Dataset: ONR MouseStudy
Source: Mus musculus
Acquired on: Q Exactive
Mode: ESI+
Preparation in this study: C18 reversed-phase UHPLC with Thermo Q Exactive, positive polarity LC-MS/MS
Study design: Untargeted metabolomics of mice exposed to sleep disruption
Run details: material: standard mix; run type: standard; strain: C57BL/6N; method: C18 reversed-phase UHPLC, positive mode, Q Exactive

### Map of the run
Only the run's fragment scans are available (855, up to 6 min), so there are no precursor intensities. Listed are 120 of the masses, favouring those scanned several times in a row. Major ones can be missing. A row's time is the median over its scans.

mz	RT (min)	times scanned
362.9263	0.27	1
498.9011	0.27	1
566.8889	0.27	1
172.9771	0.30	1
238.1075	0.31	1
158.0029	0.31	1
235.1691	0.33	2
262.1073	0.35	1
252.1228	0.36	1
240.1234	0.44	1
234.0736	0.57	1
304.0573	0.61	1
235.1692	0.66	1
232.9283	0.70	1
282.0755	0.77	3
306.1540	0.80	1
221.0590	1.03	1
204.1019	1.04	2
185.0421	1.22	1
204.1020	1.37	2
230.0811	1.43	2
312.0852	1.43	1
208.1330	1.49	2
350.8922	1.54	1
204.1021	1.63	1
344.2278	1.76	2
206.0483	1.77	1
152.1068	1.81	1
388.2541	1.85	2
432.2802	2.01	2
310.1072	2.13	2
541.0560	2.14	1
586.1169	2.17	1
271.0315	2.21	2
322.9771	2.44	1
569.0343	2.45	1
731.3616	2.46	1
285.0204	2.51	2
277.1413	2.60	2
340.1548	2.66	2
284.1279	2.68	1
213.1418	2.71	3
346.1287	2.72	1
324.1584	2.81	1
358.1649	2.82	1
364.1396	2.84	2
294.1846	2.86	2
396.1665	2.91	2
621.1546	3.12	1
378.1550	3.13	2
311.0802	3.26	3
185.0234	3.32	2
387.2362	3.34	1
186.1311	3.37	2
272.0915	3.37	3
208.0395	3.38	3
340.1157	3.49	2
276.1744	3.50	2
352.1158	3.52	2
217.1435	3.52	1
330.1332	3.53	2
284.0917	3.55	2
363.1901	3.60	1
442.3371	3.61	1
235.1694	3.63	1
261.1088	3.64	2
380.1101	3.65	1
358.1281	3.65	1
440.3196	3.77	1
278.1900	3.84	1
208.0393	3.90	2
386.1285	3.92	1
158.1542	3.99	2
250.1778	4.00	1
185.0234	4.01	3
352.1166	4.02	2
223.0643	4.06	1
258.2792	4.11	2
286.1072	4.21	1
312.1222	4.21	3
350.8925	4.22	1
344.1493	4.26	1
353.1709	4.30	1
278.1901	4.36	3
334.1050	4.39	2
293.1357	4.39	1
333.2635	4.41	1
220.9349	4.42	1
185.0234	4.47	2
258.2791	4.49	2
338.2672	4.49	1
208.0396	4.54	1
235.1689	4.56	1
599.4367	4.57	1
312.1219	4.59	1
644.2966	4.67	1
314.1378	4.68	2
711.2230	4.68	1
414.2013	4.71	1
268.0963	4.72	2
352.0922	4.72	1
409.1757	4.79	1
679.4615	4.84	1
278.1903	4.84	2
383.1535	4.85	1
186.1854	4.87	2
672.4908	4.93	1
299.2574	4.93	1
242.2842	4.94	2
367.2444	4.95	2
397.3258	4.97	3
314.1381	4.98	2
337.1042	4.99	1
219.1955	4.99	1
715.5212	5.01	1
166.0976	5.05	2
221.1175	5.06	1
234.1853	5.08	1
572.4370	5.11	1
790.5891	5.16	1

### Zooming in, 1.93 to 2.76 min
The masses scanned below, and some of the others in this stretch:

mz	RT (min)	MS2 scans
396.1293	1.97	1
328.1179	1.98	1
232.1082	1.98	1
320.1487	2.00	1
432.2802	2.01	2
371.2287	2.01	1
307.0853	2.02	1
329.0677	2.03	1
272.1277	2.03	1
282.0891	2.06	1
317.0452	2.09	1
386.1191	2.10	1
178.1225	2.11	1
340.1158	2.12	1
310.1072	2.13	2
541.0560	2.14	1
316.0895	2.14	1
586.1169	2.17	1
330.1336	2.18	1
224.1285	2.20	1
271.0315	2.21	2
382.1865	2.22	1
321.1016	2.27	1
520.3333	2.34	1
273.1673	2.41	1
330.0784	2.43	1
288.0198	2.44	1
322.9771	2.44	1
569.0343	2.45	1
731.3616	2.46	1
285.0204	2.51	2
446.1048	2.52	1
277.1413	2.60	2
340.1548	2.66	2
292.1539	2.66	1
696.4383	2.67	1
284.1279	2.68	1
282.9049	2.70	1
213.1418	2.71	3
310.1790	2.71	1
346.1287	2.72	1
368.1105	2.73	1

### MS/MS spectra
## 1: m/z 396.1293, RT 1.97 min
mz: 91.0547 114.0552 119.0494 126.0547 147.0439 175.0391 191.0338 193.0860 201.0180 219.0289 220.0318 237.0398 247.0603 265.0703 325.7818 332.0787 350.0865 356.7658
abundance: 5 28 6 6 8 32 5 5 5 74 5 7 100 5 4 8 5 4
Tentative formulas, best first: C18H22NO9+ 0.78. By mass alone: 114.0552 C5H8NO2+, 91.0547 C7H7+.

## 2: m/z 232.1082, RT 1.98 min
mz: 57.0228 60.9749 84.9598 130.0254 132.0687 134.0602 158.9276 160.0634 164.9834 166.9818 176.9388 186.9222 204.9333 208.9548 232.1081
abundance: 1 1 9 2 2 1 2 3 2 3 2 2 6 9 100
Likely inorganic or metal-containing ion. This scan alone may not settle the call. Estimated probability 0.78.

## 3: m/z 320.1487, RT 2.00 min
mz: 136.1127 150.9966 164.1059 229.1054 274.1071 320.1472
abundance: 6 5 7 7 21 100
Mass differences fit C2H6O to 274.1071. By mass alone: 136.1127 C9H14N+.

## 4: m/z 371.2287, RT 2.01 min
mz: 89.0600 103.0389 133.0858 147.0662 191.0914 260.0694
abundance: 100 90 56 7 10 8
[M+H]+ of C16H34O9, probably Octaethylene glycol, OCCOCCOCCOCCOCCOCCOCCOCCO. Estimated probability 0.87. Class: Organooxygen compounds.
Structure candidates for C16H34O9 [M+H]+, most likely first: Octaethylene glycol, OCCOCCOCCOCCOCCOCCOCCOCCO 87% | none of these 13%

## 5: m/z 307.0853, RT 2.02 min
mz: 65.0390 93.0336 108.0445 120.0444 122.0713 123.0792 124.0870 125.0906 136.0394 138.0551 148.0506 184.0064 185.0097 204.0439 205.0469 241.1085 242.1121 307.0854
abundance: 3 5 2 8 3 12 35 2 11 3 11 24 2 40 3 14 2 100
[M+H]+ of C13H14N4O3S, probably Cc1cc(C)nc(NS(=O)(=O)c2ccc(NC=O)cc2)n1. Estimated probability 0.73.
Structure candidates for C13H14N4O3S [M+H]+, most likely first: Cc1cc(C)nc(NS(=O)(=O)c2ccc(NC=O)cc2)n1 73% | none of these 27%

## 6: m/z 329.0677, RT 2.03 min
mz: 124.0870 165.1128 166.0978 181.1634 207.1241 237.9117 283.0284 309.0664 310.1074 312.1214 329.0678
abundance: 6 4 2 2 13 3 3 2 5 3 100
Comes out with scan 5, and together they fit one molecule, C13H14N4O3S, as [M+H]+ there and [M+Na]+ here. That would make the ion C13H14N4NaO3S+.

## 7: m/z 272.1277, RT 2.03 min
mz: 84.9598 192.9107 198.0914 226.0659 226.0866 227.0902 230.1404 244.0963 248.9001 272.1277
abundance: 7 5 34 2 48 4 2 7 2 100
C16H18NO3+; most likely C16H17NO3 as [M+H]+. No structure assigned. Estimated probability 0.75.

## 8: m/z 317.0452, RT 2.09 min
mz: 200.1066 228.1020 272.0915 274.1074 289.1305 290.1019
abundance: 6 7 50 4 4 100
Likely metal adduct ion. Estimated probability 0.54.

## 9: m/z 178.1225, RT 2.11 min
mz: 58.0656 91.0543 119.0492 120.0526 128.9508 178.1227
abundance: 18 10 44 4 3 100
The ion is C11H16NO+. Estimated probability 1.00. Class: Benzene and substituted derivatives.
Structure candidates for C11H16NO [M]+, most likely first: (3-formylphenyl)methyl-trimethylazanium, C[N+](C)(C)Cc1cccc(C=O)c1 34% | (2-formylphenyl)methyl-trimethylazanium, C[N+](C)(C)Cc1ccccc1C=O 27% | trimethyl(phenacyl)azanium, C[N+](C)(C)CC(=O)c1ccccc1 16% | (4-formylphenyl)methyl-trimethylazanium, C[N+](C)(C)Cc1ccc(C=O)cc1 4% | none of these 19%

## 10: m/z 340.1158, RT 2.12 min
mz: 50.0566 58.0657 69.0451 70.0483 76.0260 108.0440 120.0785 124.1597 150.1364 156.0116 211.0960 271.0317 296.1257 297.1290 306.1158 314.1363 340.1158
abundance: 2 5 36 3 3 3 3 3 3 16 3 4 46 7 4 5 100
Tentative composition C17H19NNaO5+. Another ion of the same compound would help confirm this.

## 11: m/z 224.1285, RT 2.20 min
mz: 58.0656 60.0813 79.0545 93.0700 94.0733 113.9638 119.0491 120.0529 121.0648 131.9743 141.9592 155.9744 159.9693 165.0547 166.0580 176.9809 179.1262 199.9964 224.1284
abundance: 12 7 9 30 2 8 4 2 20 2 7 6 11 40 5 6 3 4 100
The ion is C12H18NO3+. Estimated probability 1.00.

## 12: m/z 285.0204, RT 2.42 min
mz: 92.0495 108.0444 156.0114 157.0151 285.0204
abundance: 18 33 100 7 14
[M+H]+, C10H9ClN4O2S, Nc1ccc(S(=O)(=O)Nc2ccc(Cl)nn2)cc1, Sulfachloropyridazine [level 2] Alternative with the same formula: Sulfaclozine (Nc1ccc(S(=O)(=O)Nc2cncc(Cl)n2)cc1).

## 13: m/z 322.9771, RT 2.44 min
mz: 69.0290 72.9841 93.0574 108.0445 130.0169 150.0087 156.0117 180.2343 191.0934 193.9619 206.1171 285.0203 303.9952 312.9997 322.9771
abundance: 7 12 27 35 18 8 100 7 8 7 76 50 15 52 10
Elutes with scan 12, and the two masses fit one molecule, C10H9ClN4O2S, as [M+H]+ there and [M+K]+ here. That would make the ion C10H9ClKN4O2S+.

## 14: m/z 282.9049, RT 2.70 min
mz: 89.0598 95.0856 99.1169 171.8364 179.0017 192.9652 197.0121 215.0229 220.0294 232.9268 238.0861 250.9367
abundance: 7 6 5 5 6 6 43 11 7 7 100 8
Unknown.

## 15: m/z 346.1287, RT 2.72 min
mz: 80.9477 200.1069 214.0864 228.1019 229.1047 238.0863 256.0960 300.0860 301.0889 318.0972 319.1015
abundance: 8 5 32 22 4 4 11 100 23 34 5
Tentative composition C18H20NO6+. This scan alone may not settle the call. Estimated probability 0.63.

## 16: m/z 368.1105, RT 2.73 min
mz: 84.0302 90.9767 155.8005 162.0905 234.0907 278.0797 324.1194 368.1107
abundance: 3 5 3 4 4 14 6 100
Tentative composition C18H19NNaO6+. Estimated probability 0.70.
Structure candidates for C18H19NO6 [M+Na]+, most likely first: CCOC(=O)N1CCC2(CC1)Oc1ccc(C=CC(=O)O)cc1C2=O 11% | none of these 89%

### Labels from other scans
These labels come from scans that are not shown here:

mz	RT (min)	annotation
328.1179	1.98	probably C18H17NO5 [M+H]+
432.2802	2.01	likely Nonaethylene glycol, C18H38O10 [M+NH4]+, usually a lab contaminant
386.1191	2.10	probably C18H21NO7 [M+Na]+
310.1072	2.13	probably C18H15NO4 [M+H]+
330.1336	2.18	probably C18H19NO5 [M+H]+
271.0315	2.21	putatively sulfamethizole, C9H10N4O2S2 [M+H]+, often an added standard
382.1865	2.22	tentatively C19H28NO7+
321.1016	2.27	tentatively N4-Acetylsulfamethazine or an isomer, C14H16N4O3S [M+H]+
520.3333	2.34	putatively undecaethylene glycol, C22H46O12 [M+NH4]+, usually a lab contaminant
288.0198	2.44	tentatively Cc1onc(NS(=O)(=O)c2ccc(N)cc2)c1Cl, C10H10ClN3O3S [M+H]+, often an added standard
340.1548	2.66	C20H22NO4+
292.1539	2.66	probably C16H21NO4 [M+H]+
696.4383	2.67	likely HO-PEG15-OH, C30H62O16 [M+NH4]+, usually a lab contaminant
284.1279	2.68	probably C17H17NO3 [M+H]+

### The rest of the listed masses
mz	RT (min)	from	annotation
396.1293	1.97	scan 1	not assigned
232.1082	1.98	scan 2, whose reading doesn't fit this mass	not assigned
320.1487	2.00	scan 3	not assigned
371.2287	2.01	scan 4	likely Octaethylene glycol, C16H34O9 [M+H]+, usually a lab contaminant
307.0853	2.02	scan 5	likely Cc1cc(C)nc(NS(=O)(=O)c2ccc(NC=O)cc2)n1, C13H14N4O3S [M+H]+
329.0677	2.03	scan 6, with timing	probably [M+Na]+ of the molecule that gives 307.0853 (likely Cc1cc(C)nc(NS(=O)(=O)c2ccc(NC=O)cc2)n1)
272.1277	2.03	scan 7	probably C16H17NO3 [M+H]+
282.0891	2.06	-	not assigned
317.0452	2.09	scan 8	probably a metal adduct ion
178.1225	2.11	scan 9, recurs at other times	C11H16NO+ (perhaps background, or a peak's tail)
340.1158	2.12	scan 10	tentatively C17H19NNaO5+
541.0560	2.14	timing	probably [2M+H]+ of the molecule that gives 271.0315 (putatively sulfamethizole), often an added standard
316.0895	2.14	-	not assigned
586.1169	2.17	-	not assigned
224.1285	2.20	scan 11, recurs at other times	C12H18NO3+ (perhaps background, or a peak's tail)
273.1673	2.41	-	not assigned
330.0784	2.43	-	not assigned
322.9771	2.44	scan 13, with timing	probably [M+K]+ of the molecule that gives 285.0204 (putatively Sulfachloropyridazine or an isomer), often an added standard
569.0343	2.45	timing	probably [2M+H]+ of the molecule that gives 285.0204 (putatively Sulfachloropyridazine or an isomer), often an added standard
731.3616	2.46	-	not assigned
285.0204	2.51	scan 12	putatively Sulfachloropyridazine or an isomer, C10H9ClN4O2S [M+H]+, often an added standard
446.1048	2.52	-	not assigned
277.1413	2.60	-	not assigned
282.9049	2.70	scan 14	not assigned
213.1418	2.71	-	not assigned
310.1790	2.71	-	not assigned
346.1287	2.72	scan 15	tentatively C18H20NO6+
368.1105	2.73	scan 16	tentatively C18H19NNaO6+

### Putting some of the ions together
- At 2.02 min, 2 masses probably come from one molecule, likely Cc1cc(C)nc(NS(=O)(=O)c2ccc(NC=O)cc2)n1 (C13H14N4O3S): 307.0853 [M+H]+ and 329.0677 [M+Na]+.
- At 2.21 min, 2 masses probably come from one molecule, putatively sulfamethizole (C9H10N4O2S2), often an added standard: 271.0315 [M+H]+ and 541.0560 [2M+H]+.
- At 2.51 min, 3 masses probably come from one molecule, putatively Sulfachloropyridazine or an isomer (C10H9ClN4O2S), often an added standard: 285.0204 [M+H]+, 322.9771 [M+K]+ and 569.0343 [2M+H]+.